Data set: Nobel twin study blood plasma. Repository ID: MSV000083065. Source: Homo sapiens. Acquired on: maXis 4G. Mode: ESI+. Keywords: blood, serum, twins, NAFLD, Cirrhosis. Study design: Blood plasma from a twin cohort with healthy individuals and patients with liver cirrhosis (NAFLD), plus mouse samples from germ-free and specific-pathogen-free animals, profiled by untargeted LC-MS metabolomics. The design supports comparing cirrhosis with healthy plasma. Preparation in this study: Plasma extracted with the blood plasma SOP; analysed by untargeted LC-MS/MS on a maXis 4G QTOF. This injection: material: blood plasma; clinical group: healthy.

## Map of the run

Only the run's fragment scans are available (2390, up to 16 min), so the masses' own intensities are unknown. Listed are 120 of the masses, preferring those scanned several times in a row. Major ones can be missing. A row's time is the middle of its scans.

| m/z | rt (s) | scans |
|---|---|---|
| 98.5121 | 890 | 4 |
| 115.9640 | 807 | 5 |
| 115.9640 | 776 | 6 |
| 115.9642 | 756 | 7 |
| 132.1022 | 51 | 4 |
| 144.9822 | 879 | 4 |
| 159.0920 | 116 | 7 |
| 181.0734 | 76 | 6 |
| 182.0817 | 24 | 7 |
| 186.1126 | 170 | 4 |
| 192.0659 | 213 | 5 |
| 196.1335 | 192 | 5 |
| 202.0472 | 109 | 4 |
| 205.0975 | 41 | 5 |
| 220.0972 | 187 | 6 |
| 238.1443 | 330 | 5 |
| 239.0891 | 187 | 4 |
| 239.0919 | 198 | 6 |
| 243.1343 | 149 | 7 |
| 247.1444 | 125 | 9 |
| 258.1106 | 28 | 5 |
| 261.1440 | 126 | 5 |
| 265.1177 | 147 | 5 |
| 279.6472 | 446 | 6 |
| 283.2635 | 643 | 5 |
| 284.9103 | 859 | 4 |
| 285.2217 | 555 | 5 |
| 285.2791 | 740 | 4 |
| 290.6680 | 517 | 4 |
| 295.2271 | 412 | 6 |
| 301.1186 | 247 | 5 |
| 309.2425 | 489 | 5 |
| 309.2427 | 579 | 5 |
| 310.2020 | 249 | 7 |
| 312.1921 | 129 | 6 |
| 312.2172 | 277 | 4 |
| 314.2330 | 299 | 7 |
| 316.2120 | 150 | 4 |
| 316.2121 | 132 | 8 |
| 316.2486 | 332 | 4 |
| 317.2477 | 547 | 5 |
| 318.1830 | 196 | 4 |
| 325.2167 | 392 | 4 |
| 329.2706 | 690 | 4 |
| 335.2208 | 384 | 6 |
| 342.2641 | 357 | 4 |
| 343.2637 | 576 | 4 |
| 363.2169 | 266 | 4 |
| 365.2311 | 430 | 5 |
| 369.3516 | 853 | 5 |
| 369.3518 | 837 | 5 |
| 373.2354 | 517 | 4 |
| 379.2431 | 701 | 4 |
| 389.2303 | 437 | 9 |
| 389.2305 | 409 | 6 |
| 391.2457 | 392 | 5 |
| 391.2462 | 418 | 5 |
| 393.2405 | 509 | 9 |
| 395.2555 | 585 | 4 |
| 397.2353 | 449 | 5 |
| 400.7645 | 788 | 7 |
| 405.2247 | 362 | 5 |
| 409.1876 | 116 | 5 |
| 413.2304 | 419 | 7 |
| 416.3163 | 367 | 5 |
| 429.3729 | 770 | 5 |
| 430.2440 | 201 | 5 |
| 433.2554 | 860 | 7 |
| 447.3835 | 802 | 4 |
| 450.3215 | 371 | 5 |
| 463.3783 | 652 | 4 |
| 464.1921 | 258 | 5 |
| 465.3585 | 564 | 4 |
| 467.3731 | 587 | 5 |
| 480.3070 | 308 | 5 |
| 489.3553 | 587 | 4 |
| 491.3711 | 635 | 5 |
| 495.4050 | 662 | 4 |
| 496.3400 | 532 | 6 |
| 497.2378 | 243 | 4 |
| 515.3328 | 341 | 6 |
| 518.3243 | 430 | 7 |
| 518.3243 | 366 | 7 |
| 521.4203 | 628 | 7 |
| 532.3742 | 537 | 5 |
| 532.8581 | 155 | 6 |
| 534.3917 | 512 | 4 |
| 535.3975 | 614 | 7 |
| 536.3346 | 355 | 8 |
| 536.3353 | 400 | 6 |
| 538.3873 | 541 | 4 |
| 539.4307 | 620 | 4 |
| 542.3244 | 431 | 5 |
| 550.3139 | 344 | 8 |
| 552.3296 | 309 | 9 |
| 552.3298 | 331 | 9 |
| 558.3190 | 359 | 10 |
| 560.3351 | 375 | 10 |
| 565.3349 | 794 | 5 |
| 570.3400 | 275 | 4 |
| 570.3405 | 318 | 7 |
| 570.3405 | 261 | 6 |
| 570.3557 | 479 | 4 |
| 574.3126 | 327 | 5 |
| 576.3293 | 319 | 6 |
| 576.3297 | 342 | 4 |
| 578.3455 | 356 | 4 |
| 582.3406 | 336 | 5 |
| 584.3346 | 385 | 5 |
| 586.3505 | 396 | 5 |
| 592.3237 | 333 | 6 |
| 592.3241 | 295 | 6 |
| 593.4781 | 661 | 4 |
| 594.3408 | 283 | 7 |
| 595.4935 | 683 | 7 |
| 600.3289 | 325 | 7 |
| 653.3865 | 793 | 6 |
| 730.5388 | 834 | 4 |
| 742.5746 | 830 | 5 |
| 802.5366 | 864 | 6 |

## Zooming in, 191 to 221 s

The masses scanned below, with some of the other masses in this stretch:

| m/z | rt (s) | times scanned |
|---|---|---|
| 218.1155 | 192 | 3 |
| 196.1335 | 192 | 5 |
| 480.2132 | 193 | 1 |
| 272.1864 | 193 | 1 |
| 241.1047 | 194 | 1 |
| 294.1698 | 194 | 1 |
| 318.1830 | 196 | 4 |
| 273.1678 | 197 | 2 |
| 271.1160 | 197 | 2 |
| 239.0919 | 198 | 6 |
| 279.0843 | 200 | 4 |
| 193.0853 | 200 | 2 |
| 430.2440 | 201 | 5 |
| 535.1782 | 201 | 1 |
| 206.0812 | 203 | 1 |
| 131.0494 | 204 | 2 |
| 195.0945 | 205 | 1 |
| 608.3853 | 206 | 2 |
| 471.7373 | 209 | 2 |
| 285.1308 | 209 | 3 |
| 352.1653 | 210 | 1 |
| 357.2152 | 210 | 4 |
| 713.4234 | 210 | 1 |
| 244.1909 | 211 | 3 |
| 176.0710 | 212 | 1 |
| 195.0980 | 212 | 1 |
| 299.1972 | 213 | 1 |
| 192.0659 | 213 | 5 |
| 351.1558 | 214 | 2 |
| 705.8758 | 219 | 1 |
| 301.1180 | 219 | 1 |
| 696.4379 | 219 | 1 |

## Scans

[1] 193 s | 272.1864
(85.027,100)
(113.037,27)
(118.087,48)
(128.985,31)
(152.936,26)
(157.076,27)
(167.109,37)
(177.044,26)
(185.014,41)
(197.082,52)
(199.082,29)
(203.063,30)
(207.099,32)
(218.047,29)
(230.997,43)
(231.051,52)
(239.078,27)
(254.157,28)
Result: Composition C14H26NO4+; not identified further. This scan alone may not settle the call. Some main peaks are unassigned, so the spectrum may be mixed.

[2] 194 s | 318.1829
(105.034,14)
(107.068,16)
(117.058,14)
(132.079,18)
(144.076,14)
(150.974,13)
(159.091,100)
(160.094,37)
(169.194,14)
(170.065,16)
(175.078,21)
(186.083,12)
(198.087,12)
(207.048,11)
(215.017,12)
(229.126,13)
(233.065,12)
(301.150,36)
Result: Tentative composition C17H24N3O3+. This scan alone may not settle the call. Some main peaks are unassigned, so the spectrum may be mixed.

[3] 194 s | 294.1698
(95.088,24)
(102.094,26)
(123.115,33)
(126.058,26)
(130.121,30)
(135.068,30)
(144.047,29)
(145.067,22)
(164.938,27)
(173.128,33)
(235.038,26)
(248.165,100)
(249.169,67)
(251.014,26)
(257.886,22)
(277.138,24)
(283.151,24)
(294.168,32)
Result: Tentative composition C16H24NO4+. Some main peaks are unassigned, so the spectrum may be mixed.

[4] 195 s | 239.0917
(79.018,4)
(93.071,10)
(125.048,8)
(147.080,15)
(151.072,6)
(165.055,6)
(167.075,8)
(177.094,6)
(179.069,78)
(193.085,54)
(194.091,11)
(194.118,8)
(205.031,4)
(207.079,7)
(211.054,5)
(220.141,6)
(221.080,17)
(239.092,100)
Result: Composition C12H15O5+; not identified further. This scan alone may not settle the call.

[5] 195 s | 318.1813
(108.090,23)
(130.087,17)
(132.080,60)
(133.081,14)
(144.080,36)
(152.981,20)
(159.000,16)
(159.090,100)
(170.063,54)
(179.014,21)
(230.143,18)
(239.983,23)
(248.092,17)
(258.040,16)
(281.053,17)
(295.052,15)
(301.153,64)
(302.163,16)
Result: Ion C17H24N3O3+, likely [M+H]+ of C17H23N3O3; structure open.

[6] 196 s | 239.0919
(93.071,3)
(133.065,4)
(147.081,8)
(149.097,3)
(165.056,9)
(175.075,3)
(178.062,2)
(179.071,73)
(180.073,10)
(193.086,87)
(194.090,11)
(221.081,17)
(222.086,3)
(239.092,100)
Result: Ion C12H15O5+, likely [M+H]+ of C12H14O5; structure open.
Possible structures for C12H14O5 [M+H]+ (probability):
- 3-carboxy-4-methyl-5-propylene-2-furanpropanoic acid, CC=Cc1oc(CCC(=O)O)c(C(=O)O)c1C (32%)
- 3,4-dimethyl-5-carboxyethyl-2-furanacrylic acid, Cc1c(C=CC(=O)O)oc(CCC(=O)O)c1C (5%)
- not listed (63%)
Peaks:
- 133.065 = C9H9O+
- 147.081 = C10H11O+ loss of C2H4O4
- 165.056 = C9H9O3+ loss of C3H6O2
- 179.071 = C10H11O3+ loss of C2H4O2
- 193.086 = C11H13O3+ loss of CH2O2
- 221.081 = C12H13O4+ loss of H2O
- 239.092 = C12H15O5+ precursor

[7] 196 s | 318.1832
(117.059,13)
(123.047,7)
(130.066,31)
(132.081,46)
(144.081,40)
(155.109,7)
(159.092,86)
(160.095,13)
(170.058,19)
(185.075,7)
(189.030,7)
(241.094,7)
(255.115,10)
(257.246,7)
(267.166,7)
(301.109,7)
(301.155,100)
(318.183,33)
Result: Small ions: 144.081 C10H10N+, 132.081 C9H10N+.

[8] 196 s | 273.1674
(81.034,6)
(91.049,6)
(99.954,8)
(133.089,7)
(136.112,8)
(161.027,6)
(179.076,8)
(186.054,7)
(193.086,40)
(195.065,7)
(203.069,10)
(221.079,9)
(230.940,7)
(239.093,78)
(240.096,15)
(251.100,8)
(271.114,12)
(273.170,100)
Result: Small ions: 136.112 C9H14N+.

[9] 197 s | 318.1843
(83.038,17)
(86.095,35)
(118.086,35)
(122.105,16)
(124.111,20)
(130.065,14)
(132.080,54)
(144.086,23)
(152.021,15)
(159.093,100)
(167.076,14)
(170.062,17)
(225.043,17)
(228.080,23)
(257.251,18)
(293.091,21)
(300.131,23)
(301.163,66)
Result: Small ions: 130.065 C9H8N+, 118.086 C5H12NO2+.

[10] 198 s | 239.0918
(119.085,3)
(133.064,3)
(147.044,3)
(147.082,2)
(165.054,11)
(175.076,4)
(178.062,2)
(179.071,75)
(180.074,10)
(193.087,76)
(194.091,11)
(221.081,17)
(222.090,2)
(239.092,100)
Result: Ion C12H15O5+, likely [M+H]+ of C12H14O5; structure open.
Possible structures for C12H14O5 [M+H]+ (probability):
- 3-carboxy-4-methyl-5-propylene-2-furanpropanoic acid, CC=Cc1oc(CCC(=O)O)c(C(=O)O)c1C (32%)
- 3,4-dimethyl-5-carboxyethyl-2-furanacrylic acid, Cc1c(C=CC(=O)O)oc(CCC(=O)O)c1C (5%)
- not listed (63%)
Peaks:
- 147.044 = C9H7O2+ loss of C3H8O3
- 165.054 = C9H9O3+ loss of C3H6O2
- 175.076 = C11H11O2+ loss of CH2O2 + H2O
- 179.071 = C10H11O3+ loss of C2H4O2
- 193.087 = C11H13O3+ loss of CH2O2
- 221.081 = C12H13O4+ loss of H2O
- 239.092 = C12H15O5+ precursor

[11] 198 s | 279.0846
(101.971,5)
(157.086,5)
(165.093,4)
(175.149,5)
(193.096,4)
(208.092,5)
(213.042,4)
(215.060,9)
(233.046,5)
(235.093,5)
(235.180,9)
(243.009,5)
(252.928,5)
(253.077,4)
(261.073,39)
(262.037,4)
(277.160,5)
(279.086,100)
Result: Small ions: 157.086 C8H13O3+.

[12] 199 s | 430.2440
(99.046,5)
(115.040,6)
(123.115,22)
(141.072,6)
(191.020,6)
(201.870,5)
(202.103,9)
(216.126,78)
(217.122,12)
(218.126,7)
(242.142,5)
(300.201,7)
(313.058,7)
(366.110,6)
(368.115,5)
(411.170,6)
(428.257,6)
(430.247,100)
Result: Small ions: 115.040 C5H7O3+.

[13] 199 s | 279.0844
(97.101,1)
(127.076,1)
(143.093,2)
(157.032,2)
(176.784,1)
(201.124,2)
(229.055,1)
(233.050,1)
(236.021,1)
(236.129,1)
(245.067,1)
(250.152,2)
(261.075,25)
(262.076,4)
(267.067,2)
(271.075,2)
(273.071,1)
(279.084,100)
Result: Tentative composition C12H16NaO6+.

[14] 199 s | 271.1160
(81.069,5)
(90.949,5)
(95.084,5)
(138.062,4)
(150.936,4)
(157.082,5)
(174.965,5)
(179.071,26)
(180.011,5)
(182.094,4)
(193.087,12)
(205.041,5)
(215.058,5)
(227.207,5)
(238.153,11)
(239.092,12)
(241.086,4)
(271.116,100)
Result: Losses from the precursor: C6H8O6 to 95.084.

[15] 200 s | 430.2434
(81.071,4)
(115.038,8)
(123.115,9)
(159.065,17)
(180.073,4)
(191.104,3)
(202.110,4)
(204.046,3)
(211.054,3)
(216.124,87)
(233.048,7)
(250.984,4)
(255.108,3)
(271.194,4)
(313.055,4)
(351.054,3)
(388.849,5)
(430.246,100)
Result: Tentative composition C21H36NO8+. This scan alone may not settle the call.
Peaks:
- 115.038 = C5H7O3+
- 159.065 = C7H11O4+
- 216.124 = C10H18NO4+
- 430.246 = C21H36NO8+ precursor

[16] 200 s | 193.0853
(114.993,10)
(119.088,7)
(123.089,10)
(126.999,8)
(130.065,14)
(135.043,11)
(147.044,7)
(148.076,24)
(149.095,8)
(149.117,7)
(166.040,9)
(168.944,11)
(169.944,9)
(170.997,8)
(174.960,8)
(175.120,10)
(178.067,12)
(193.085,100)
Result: Tentative composition C11H13O3+. This scan alone may not settle the call.

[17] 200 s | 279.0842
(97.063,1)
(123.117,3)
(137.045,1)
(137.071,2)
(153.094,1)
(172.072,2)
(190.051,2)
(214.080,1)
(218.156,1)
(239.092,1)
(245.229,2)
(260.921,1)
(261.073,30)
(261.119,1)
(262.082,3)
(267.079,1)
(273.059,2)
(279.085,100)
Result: Tentative composition C12H16NaO6+.
Peaks:
- 97.063 = C4H10NaO+
- 123.117 = C9H15+
- 137.045 = C4H9O5+
- 239.092 = C12H15O5+ loss of HNaO
- 261.073 = C12H14NaO5+ loss of H2O
- 279.085 = C12H16NaO6+ precursor

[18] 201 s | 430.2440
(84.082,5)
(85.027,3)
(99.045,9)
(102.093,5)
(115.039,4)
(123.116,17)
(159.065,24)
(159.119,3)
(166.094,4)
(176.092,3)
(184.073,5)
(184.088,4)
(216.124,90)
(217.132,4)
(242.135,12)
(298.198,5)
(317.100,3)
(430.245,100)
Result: Tentative composition C21H36NO8+. This scan alone may not settle the call.
Peaks:
- 99.045 = C5H7O2+
- 115.039 = C5H7O3+
- 159.065 = C7H11O4+
- 216.124 = C10H18NO4+
- 430.245 = C21H36NO8+ precursor

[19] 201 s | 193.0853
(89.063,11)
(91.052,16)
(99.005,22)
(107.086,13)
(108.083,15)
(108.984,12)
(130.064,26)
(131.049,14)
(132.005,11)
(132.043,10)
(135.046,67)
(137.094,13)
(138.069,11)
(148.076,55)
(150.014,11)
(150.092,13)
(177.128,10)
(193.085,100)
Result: Composition C11H13O3+; not identified further. This scan alone may not settle the call. Some main peaks are unassigned, so the spectrum may be mixed.

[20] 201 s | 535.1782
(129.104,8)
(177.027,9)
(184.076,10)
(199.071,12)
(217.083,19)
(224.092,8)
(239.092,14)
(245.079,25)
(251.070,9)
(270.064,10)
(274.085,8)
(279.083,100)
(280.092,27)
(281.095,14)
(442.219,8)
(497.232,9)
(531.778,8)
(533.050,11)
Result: Tentative composition C24H32NaO12+.
Peaks:
- 217.083 = C11H14NaO3+
- 239.092 = C12H15O5+
- 245.079 = C12H14NaO4+
- 251.070 = C16H11O3+
- 279.083 = C12H16NaO6+
- 280.092 = C12H17NaO6+•
- 281.095 = C21H13O+

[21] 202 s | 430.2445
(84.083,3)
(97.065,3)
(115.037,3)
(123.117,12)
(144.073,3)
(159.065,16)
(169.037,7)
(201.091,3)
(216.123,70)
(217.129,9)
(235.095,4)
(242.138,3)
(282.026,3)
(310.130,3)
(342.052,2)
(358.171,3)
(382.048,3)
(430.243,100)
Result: [M+H]+ of C21H35NO8, probably COC(=O)CCC(=O)OCCN1C(C)(C)CC(OC(=O)CCC(=O)OC)CC1(C)C. This scan alone may not settle the call.
Possible structures for C21H35NO8 [M+H]+ (probability):
- COC(=O)CCC(=O)OCCN1C(C)(C)CC(OC(=O)CCC(=O)OC)CC1(C)C (73%)
- not listed (27%)
Peaks:
- 97.065 = C6H9O+
- 123.117 = C9H15+
- 159.065 = C7H11O4+
- 201.091 = C13H13O2+
- 216.123 = C10H18NO4+
- 242.138 = C12H20NO4+
- 430.243 = C21H36NO8+ precursor

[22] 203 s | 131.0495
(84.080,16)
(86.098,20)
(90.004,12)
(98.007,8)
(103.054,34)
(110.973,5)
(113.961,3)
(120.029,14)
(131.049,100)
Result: Losses from the precursor: CO to 103.054. Small ions: 103.054 C8H7+.

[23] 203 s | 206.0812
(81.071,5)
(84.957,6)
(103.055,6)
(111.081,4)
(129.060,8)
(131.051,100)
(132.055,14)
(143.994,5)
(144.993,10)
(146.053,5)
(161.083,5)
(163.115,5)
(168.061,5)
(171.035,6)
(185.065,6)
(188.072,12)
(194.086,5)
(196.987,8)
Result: Composition C11H12NO3+; not identified further. Some main peaks are unassigned, so the spectrum may be mixed.

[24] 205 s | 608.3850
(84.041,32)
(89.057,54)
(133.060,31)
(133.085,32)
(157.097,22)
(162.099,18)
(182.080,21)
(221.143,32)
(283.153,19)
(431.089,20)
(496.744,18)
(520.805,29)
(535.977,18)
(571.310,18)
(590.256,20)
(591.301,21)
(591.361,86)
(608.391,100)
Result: Small ions: 157.097 C7H13N2O2+.

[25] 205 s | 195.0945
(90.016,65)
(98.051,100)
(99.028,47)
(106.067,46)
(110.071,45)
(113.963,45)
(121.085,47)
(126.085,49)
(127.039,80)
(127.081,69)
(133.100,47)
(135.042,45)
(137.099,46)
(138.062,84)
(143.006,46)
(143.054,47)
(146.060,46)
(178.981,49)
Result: Possibly a dimer of the ion at 98.051.

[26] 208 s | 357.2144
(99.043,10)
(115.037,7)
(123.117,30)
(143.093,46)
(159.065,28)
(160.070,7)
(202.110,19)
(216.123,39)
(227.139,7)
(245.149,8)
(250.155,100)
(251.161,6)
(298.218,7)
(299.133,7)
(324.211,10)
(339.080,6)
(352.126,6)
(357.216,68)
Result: Small ions: 123.117 C9H15+.

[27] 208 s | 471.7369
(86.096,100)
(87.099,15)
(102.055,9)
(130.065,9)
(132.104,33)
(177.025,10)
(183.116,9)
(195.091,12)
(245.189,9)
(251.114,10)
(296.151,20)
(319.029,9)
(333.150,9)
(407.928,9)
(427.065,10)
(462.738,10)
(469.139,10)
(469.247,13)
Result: Small ions: 130.065 C9H8N+, 102.055 C4H8NO2+, 86.096 C5H12N+. Commonly read as 86.096 (leucine or isoleucine immonium), though other structures fit.

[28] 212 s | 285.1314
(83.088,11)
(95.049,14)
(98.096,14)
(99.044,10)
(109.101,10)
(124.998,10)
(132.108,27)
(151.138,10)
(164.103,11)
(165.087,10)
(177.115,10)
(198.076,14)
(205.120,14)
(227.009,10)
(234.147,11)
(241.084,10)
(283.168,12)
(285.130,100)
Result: Small ions: 109.101 C8H13+, 99.044 C5H7O2+, 98.096 C6H12N+, 95.049 C6H7O+.

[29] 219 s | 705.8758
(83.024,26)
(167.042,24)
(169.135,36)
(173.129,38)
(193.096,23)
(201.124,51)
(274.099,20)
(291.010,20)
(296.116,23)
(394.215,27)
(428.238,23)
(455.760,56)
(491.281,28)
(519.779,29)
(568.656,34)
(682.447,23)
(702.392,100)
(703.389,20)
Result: Small ions: 83.024 C3H3N2O+.

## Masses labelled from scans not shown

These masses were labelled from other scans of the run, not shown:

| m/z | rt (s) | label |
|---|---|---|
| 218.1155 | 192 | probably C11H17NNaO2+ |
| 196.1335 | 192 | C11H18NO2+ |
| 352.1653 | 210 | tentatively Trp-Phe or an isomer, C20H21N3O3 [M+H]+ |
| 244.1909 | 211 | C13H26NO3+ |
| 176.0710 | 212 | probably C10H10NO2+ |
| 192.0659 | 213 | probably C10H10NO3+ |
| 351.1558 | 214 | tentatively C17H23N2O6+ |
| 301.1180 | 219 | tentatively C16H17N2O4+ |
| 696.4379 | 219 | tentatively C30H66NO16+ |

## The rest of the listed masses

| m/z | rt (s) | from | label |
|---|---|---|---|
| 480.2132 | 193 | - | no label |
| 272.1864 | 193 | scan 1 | probably C14H26NO4+ (the spectrum may be mixed) |
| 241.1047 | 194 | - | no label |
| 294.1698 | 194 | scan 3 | tentatively C16H24NO4+ (the spectrum may be mixed) |
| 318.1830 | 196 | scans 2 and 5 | probably C17H23N3O3 [M+H]+ |
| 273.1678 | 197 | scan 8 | no label |
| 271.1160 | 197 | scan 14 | no label |
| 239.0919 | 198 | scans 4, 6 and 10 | probably C12H14O5 [M+H]+ |
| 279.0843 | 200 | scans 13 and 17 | tentatively C12H16NaO6+ |
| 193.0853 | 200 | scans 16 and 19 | tentatively C11H13O3+ |
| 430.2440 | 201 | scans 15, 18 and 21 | likely COC(=O)CCC(=O)OCCN1C(C)(C)CC(OC(=O)CCC(=O)OC)CC1(C)C, C21H35NO8 [M+H]+, usually a lab contaminant |
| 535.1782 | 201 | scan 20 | tentatively C24H32NaO12+ |
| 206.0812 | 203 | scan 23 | probably C11H12NO3+ (the spectrum may be mixed) |
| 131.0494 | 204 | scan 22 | no label |
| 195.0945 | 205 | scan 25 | no label |
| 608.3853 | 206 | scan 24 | no label |
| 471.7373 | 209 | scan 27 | no label |
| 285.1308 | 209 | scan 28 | no label |
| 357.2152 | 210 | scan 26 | no label |
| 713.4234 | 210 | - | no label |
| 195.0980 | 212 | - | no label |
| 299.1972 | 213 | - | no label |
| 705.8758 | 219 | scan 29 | no label |